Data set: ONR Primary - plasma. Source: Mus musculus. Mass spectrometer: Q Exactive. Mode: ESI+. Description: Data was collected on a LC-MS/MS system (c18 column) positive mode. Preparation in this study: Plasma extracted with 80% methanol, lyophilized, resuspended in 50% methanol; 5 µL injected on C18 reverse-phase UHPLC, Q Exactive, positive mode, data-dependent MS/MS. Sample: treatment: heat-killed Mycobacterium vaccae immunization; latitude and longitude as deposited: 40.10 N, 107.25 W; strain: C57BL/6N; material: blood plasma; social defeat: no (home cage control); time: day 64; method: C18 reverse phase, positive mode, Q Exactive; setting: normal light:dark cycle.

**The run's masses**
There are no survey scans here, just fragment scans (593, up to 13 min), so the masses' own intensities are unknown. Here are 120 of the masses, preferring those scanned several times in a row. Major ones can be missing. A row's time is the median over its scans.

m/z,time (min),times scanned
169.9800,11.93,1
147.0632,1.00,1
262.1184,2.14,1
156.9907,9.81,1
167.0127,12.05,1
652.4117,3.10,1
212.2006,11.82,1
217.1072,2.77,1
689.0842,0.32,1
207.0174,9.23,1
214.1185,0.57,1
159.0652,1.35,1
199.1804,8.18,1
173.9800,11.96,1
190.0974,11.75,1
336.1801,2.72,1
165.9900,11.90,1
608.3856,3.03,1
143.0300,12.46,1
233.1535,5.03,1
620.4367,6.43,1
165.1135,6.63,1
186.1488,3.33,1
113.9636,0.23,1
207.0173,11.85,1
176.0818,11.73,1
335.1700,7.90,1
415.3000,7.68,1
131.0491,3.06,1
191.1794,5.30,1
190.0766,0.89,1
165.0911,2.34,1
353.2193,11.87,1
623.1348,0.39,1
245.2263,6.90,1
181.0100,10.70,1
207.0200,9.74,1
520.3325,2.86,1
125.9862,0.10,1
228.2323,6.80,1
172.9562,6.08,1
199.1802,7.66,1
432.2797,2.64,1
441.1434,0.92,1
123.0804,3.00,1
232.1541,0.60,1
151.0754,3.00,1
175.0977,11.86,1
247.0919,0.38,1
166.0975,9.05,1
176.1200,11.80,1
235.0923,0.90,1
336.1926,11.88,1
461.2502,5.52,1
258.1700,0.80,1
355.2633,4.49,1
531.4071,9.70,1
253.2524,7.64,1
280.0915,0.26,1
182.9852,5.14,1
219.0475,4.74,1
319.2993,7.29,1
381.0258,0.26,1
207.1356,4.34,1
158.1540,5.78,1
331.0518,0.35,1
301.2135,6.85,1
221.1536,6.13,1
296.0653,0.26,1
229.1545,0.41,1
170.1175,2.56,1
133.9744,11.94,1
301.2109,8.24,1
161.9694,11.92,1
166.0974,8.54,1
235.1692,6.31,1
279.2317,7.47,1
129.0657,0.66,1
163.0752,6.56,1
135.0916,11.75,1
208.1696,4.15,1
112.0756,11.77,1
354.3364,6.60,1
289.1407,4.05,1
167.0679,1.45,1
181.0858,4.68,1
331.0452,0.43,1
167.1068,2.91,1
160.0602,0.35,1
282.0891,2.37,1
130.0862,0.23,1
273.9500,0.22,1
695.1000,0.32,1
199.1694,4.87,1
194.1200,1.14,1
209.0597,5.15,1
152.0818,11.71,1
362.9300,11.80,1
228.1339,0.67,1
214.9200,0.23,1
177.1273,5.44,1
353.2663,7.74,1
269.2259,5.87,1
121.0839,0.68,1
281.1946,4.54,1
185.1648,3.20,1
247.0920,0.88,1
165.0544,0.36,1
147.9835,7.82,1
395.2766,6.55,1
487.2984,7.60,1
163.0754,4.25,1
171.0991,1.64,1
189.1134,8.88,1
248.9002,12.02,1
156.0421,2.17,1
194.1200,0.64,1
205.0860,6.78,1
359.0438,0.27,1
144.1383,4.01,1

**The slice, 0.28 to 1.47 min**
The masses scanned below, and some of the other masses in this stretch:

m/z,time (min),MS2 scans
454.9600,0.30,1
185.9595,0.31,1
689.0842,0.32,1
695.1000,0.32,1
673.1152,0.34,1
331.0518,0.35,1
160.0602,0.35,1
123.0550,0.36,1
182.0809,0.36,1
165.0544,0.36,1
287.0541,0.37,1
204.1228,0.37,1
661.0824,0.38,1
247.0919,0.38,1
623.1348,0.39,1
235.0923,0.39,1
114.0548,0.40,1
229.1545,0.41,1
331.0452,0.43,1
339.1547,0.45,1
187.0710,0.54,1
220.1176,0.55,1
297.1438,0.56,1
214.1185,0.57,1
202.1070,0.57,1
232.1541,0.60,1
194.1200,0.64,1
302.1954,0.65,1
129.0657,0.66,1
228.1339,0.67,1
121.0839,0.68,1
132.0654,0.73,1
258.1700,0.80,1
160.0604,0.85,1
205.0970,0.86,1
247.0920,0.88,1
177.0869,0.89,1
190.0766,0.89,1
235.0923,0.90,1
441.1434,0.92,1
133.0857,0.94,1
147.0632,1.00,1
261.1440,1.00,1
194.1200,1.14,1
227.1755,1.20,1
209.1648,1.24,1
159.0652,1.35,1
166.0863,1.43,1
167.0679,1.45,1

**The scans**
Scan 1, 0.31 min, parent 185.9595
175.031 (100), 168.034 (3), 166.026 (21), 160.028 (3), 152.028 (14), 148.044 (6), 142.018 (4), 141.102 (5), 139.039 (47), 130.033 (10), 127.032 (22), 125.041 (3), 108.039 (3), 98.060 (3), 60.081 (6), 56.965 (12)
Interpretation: Unassigned.

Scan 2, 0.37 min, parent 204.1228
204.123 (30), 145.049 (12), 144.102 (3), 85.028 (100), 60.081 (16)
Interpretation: C9H18NO4, seen as [M]+. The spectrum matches Acetylcarnitine, O(C(C)=O)C(CC(=O)O)C[N+](C)(C)C (MSI level 2). Lipid shorthand: CAR 2:0. (Lipids and lipid-like molecules > Fatty Acyls).
Peak formulas, by exact mass:
  204.123 precursor
  145.049 C6H9O4+ (piece *CC(CC(=O)O)OC(C)=O)
  144.102 C7H14NO2+ loss of C2H4O2
  85.028 C4H5O2+ acylcarnitine marker
  60.081 C3H10N+ protonated trimethylamine

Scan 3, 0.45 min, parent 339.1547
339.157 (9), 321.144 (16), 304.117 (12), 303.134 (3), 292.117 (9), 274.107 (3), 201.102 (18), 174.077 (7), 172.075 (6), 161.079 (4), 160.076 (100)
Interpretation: C16H23N2O6+; most likely C16H22N2O6 as [M+H]+. No structure assigned. Confidence 1.00.
Peak formulas, by exact mass:
  339.157 precursor
  321.144 C16H21N2O5+ loss of H2O
  304.117 C16H18NO5+ loss of H2O + NH3
  292.117 C15H18NO5+ loss of CH5NO
  201.102 C12H13N2O+
  174.077 C7H12NO4+
  172.075 C11H10NO+
  160.076 C10H10NO+
Candidates for C16H22N2O6 [M+H]+, with the chance of each:
  Oc1ccc2[nH]cc(CCNCC3(O)OCC(O)C(O)C3O)c2c1, p=11%
  OCC1OC(O)C(NCCc2c[nH]c3ccc(O)cc23)C(O)C1O (in silico), p=4%
  OCC1OC(NCCc2c[nH]c3ccc(O)cc23)C(O)C(O)C1O (in silico), p=4%
  other, p=81%

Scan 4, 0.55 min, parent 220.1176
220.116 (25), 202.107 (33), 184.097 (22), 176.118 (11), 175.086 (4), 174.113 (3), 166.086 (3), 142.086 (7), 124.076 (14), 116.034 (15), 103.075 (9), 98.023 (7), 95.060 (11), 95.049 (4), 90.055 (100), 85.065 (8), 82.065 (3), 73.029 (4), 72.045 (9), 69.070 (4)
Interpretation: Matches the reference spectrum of pantothenic acid. Formula C9H17NO5, ion [M+H]+, structure CC(C)(CO)C(O)C(=O)NCCC(=O)O. Compound class: Organic oxygen compounds / Organooxygen compounds.
Peak formulas, by exact mass:
  220.116 precursor
  202.107 C9H16NO4+ loss of H2O
  184.097 C9H14NO3+ loss of 2 H2O
  174.113 C8H16NO3+ loss of CH2O2
  166.086 C9H12NO2+ loss of 3 H2O
  142.086 C7H12NO2+ loss of C2H6O3
  124.076 C7H10NO+
  116.034 C4H6NO3+ (piece *C(=O)NCCC(=O)O)
  103.075 C5H11O2+ (piece *C(O)C(C)(C)CO)
  98.023 C4H4NO2+
  95.049 C6H7O+
  90.055 C3H8NO2+
  85.065 C5H9O+
  73.029 C3H5O2+
  72.045 C3H6NO+
  69.070 C5H9+

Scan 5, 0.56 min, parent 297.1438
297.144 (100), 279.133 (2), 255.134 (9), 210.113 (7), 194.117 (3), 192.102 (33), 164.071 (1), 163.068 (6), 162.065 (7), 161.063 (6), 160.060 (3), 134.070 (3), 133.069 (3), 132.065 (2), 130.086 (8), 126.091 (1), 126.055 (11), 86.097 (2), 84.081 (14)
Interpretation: C14H21N2O5+; most likely C14H20N2O5 as [M+H]+. No structure assigned. Confidence 0.93. Likely class: Carboxylic acids and derivatives.
Peak formulas, by exact mass:
  297.144 precursor
  279.133 C14H19N2O4+ loss of H2O
  255.134 C12H19N2O4+ loss of C2H2O
  210.113 C11H16NO3+ loss of C3H5NO2
  194.117 C11H16NO2+
  192.102 C11H14NO2+
  160.060 C6H10NO4+
  132.065 C5H10NO3+
  130.086 C6H12NO2+
  126.091 C7H12NO+
  126.055 C6H8NO2+
  86.097 C5H12N+
  84.081 C5H10N+
Candidates for C14H20N2O5 [M+H]+, with the chance of each:
  CC(=O)NC(CCCCn1cc(O)c(=O)cc1C)C(=O)O (in silico), p=7%
  CC(=O)NC(CCCCn1ccc(=O)c(O)c1C)C(=O)O (in silico), p=5%
  CC(=O)NC(CCCCNCC(=O)c1ccco1)C(=O)O (in silico), p=4%
  other, p=84%

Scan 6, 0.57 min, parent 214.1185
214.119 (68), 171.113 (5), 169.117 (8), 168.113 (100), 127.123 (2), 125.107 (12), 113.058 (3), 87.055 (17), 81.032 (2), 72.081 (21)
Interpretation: C9H16N3O3+; most likely C9H15N3O3 as [M+H]+. No structure assigned. Confidence 0.95. Likely class: Carboxylic acids and derivatives.
Peak formulas, by exact mass:
  214.119 precursor
  171.113 C8H15N2O2+ loss of HNCO
  168.113 C8H14N3O+ loss of CH2O2
  125.107 C7H13N2+ loss of C2H3NO3
  87.055 C3H7N2O+
  72.081 C4H10N+

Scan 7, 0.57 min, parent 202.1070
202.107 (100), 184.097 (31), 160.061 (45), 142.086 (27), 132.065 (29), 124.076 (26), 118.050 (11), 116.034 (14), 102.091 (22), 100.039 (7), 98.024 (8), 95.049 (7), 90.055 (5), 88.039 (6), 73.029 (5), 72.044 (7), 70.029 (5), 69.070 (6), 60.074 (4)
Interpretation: Appears at about the same time as scan 4, and together they fit one molecule, C9H17NO5, as [M+H]+ there and [M+H-H2O]+ here. That would make the ion C9H16NO4+.
Peak formulas, by exact mass:
  202.107 precursor
  184.097 C9H14NO3+ loss of H2O
  160.061 C6H10NO4+ loss of C3H6
  142.086 C7H12NO2+ loss of C2H4O2
  132.065 C5H10NO3+ loss of C4H6O
  124.076 C7H10NO+ loss of C2H6O3
  118.050 C4H8NO3+ loss of C5H8O
  116.034 C4H6NO3+ loss of C5H10O
  102.091 C5H12NO+
  100.039 C4H6NO2+
  98.024 C4H4NO2+
  95.049 C6H7O+
  90.055 C3H8NO2+
  88.039 C3H6NO2+
  73.029 C3H5O2+
  72.044 C3H6NO+
  70.029 C3H4NO+
  69.070 C5H9+
Candidates for C9H17NO5 [M+H-H2O]+, with the chance of each:
  pantothenic acid, CC(C)(CO)C(O)C(=O)NCCC(=O)O, p=26%
  other, p=74%

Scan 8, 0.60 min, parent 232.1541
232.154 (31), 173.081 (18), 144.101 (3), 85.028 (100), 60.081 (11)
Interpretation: Fragments are those of a acylcarnitine. Mass fits CAR 4:0, C11H21NO4, as [M+H]+.
Peak formulas, by exact mass:
  232.154 precursor
  173.081 C8H13O4+ loss of C3H9N
  85.028 C4H5O2+
  60.081 C3H10N+

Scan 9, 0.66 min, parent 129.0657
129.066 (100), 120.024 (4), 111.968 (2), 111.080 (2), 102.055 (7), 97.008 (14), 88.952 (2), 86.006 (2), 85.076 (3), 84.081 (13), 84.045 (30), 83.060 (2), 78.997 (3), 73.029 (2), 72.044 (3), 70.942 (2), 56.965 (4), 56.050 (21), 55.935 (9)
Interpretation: Composition C5H9N2O2+; not identified further. Confidence 1.00. Likely class: Carboxylic acids and derivatives.
Peak formulas, by exact mass:
  129.066 precursor
  102.055 C4H8NO2+ loss of HCN
  85.076 C4H9N2+ loss of CO2
  84.045 C4H6NO+ loss of CH3NO
  83.060 C4H7N2+ loss of CH2O2
  73.029 C3H5O2+ loss of C2H4N2
  72.044 C3H6NO+ loss of C2H3NO
  56.050 C3H6N+ loss of C2H3NO2

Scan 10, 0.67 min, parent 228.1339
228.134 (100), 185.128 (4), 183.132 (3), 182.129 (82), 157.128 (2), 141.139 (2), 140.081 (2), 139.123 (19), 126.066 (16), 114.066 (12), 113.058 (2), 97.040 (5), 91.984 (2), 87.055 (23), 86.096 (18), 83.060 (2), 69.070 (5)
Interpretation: C10H18N3O3+; most likely C10H17N3O3 as [M+H]+. No structure assigned. Confidence 0.93. Likely class: Carboxylic acids and derivatives.
Peak formulas, by exact mass:
  228.134 precursor
  185.128 C9H17N2O2+ loss of HNCO
  182.129 C9H16N3O+ loss of CH2O2
  139.123 C8H15N2+ loss of C2H3NO3
  126.066 C5H8N3O+
  114.066 C4H8N3O+
  97.040 C4H5N2O+
  87.055 C3H7N2O+
  86.096 C5H12N+
  69.070 C5H9+

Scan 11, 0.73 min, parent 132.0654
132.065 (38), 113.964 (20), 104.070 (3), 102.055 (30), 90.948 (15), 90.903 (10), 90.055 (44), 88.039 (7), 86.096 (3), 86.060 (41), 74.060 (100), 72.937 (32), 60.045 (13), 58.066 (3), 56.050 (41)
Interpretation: Composition C5H10NO3+; not identified further. Confidence 0.98.
Peak formulas, by exact mass:
  132.065 precursor
  102.055 C4H8NO2+ loss of CH2O
  90.055 C3H8NO2+ loss of C2H2O
  88.039 C3H6NO2+ loss of C2H4O
  86.060 C4H8NO+ loss of CH2O2
  74.060 C3H8NO+ loss of C2H2O2
  60.045 C2H6NO+ loss of C3H4O2
  56.050 C3H6N+ loss of C2H4O3

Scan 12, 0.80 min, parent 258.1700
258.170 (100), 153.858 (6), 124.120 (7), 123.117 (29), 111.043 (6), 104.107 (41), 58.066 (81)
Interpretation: C13H24NO4+; most likely C13H23NO4 as [M+H]+. No structure assigned. Confidence 0.94.
Peak formulas, by exact mass:
  258.170 precursor
  123.117 C9H15+
  104.107 C5H14NO+
  58.066 C3H8N+
Candidates for C13H23NO4 [M+H]+, with the chance of each:
  4-oxo-4-(2,2,6,6-tetramethylpiperidin-4-yl)oxybutanoic acid, CC1(C)CC(OC(=O)CCC(=O)O)CC(C)(C)N1, p=39%
  COC(=O)CC(=O)OC1CC(C)(C)NC(C)(C)C1, p=7%
  other, p=54%

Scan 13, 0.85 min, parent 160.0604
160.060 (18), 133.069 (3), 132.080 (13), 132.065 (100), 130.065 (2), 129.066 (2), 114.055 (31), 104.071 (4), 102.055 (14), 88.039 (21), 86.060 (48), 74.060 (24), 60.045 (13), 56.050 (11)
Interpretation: Composition C6H10NO4+; not identified further. Confidence 0.99. Likely class: Carboxylic acids and derivatives. May be an in-source fragment.
Peak formulas, by exact mass:
  160.060 precursor
  132.065 C5H10NO3+ loss of CO
  114.055 C5H8NO2+ loss of CH2O2
  102.055 C4H8NO2+ loss of C2H2O2
  88.039 C3H6NO2+ loss of C3H4O2
  86.060 C4H8NO+ loss of C2H2O3
  74.060 C3H8NO+ loss of C3H2O3
  60.045 C2H6NO+
  56.050 C3H6N+

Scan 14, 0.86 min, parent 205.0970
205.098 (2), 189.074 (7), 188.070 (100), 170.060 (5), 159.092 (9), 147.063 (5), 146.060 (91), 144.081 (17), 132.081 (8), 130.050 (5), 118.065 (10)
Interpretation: Neutral formula C11H12N2O2 ([M+H]+); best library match Tryptophan, SMILES NC(Cc1c[nH]c2ccccc12)C(=O)O. The spectrum does not separate it from O=C(O)CNCc1c[nH]c2ccccc12. Class: Indoles and derivatives.
Peak formulas, by exact mass:
  205.098 precursor
  188.070 C11H10NO2+ loss of NH3
  170.060 C11H8NO+ loss of H2O + NH3
  159.092 C10H11N2+ loss of CH2O2
  146.060 C9H8NO+ loss of C2H5NO
  144.081 C10H10N+ loss of CH3NO2
  132.081 C9H10N+ loss of C2H3NO2
  118.065 C8H8N+ loss of C3H5NO2

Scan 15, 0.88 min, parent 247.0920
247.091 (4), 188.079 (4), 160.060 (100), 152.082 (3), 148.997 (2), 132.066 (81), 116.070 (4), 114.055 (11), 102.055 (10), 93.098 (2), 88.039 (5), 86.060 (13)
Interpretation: Composition C9H15N2O6+; not identified further. Confidence 1.00. Likely class: Carboxylic acids and derivatives.
Peak formulas, by exact mass:
  247.091 precursor
  160.060 C6H10NO4+ loss of C3H5NO2
  132.066 C5H10NO3+
  114.055 C5H8NO2+
  102.055 C4H8NO2+
  88.039 C3H6NO2+
  86.060 C4H8NO+
Candidates, with the chance of each:
  O=C(O)CN(CO)CCN(CC(=O)O)CC(=O)O as [M+H-H2O]+, p=17%
  C=[N+](CCN(CC(=O)O)CC(=O)O)CC(=O)O as [M]+, p=6%
  other, p=77%

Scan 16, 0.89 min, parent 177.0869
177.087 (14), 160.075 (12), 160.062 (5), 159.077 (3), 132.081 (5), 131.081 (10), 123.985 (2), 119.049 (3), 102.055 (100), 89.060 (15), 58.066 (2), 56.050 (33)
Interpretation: Likely Ethylenediaminediacetic acid, O=C(O)CNCCNCC(=O)O (C6H12N2O4, [M+H]+). Confidence 0.71. Likely class: Carboxylic acids and derivatives.
Peak formulas, by exact mass:
  177.087 precursor
  131.081 C5H11N2O2+ loss of CH2O2
  102.055 C4H8NO2+ (piece *CCNCC(=O)O)
  89.060 C4H9O2+ loss of C2H4N2O2
  56.050 C3H6N+
Candidates for C6H12N2O4 [M+H]+, with the chance of each:
  Ethylenediaminediacetic acid, O=C(O)CNCCNCC(=O)O, p=71%
  2-[2-aminoethyl(carboxymethyl)amino]acetic acid, NCCN(CC(=O)O)CC(=O)O, p=11%
  other, p=18%

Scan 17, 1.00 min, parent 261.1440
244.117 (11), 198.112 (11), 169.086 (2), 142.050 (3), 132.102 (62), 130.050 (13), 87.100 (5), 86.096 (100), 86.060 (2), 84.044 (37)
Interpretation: [M+H]+, C11H20N2O5, CC(C)CC(N=C(O)CCC(N)C(=O)O)C(=O)O, gamma-Glutamylleucine [level 2] No standard was run, so an isomer is possible. (Organic acids and derivatives / Carboxylic acids and derivatives).
Peak formulas, by exact mass:
  244.117 C11H18NO5+ loss of NH3
  198.112 C10H16NO3+ loss of CH5NO2
  169.086 C9H13O3+ loss of C2H8N2O2
  142.050 C6H8NO3+
  132.102 C6H14NO2+
  130.050 C5H8NO3+
  86.096 C5H12N+
  86.060 C4H8NO+
  84.044 C4H6NO+

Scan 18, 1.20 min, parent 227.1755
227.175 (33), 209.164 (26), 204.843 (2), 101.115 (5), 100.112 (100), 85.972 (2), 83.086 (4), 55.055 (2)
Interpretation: Composition C12H23N2O2+; not identified further. Confidence 1.00.
Peak formulas, by exact mass:
  227.175 precursor
  209.164 C12H21N2O+ loss of H2O
  100.112 C6H14N+

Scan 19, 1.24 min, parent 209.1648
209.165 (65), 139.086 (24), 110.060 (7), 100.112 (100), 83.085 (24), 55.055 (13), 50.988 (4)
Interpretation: Composition C12H21N2O+; not identified further. Confidence 1.00.
Peak formulas, by exact mass:
  209.165 precursor
  139.086 C7H11N2O+ loss of C5H10
  110.060 C6H8NO+ loss of C6H13N
  100.112 C6H14N+
  83.085 C6H11+
  55.055 C4H7+

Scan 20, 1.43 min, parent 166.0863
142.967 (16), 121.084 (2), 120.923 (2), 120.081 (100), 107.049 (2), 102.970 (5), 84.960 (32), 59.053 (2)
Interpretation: C9H12NO2+; most likely C9H11NO2 as [M+H]+. No structure assigned. Confidence 0.96.
Peak formulas, by exact mass:
  120.081 C8H10N+ loss of CH2O2
Candidates for C9H11NO2 [M+H]+, with the chance of each:
  Phenylalanine, NC(Cc1ccccc1)C(=O)O, p=41%
  other, p=59%

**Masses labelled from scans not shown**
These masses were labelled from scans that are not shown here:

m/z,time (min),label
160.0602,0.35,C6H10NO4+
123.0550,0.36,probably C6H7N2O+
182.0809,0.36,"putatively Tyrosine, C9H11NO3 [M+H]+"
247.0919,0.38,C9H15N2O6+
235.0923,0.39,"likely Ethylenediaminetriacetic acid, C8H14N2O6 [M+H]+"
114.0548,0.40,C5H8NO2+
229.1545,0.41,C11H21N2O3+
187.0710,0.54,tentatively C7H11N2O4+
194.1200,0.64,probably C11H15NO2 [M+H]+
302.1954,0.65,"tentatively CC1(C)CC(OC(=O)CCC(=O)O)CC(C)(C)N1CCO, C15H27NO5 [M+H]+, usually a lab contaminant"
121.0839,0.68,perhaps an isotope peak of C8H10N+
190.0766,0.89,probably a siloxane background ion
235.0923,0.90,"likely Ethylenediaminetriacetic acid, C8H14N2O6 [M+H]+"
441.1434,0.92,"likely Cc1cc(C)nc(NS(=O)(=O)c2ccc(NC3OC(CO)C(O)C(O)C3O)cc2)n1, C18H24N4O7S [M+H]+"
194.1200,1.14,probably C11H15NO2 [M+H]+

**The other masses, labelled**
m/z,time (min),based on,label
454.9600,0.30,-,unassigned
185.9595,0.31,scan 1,unassigned
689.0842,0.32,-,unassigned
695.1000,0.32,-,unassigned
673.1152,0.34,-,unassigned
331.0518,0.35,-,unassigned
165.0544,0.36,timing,probably [M+H-NH3]+ of the molecule that gives 182.0809 (putatively Tyrosine)
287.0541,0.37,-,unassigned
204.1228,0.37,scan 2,"putatively Acetylcarnitine, C9H18NO4 [M]+"
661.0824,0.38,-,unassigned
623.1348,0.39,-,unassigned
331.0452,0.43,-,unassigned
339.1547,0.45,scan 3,probably C16H22N2O6 [M+H]+
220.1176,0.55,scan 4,"putatively pantothenic acid, C9H17NO5 [M+H]+"
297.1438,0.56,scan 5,probably C14H20N2O5 [M+H]+
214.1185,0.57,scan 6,probably C9H15N3O3 [M+H]+
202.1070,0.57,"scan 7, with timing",probably [M+H-H2O]+ of the molecule that gives 220.1176 (putatively pantothenic acid)
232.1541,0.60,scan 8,"CAR 4:0, C11H21NO4 [M+H]+"
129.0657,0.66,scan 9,C5H9N2O2+
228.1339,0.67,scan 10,probably C10H17N3O3 [M+H]+
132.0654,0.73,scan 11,C5H10NO3+
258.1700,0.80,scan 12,probably C13H23NO4 [M+H]+
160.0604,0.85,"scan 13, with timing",probably [M+H-NH3]+ of the molecule that gives 177.0869 (likely Ethylenediaminediacetic acid)
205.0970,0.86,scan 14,"putatively Tryptophan or an isomer, C11H12N2O2 [M+H]+"
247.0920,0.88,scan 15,C9H15N2O6+
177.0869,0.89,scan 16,"likely Ethylenediaminediacetic acid, C6H12N2O4 [M+H]+"
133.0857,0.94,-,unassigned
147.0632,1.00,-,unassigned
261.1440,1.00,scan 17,"putatively gamma-Glutamylleucine or an isomer, C11H20N2O5 [M+H]+"
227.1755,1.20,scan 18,C12H23N2O2+
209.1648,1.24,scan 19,C12H21N2O+
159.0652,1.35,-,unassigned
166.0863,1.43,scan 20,probably C9H11NO2 [M+H]+
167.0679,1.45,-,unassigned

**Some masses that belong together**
- At 0.36 min, 2 masses probably come from one molecule, putatively Tyrosine (C9H11NO3): 182.0809 [M+H]+ and 165.0544 [M+H-NH3]+.
- At 0.55 min, 2 masses probably come from one molecule, putatively pantothenic acid (C9H17NO5): 220.1176 [M+H]+ and 202.1070 [M+H-H2O]+.
- At 0.89 min, 2 masses probably come from one molecule, likely Ethylenediaminediacetic acid (C6H12N2O4): 177.0869 [M+H]+ and 160.0604 [M+H-NH3]+.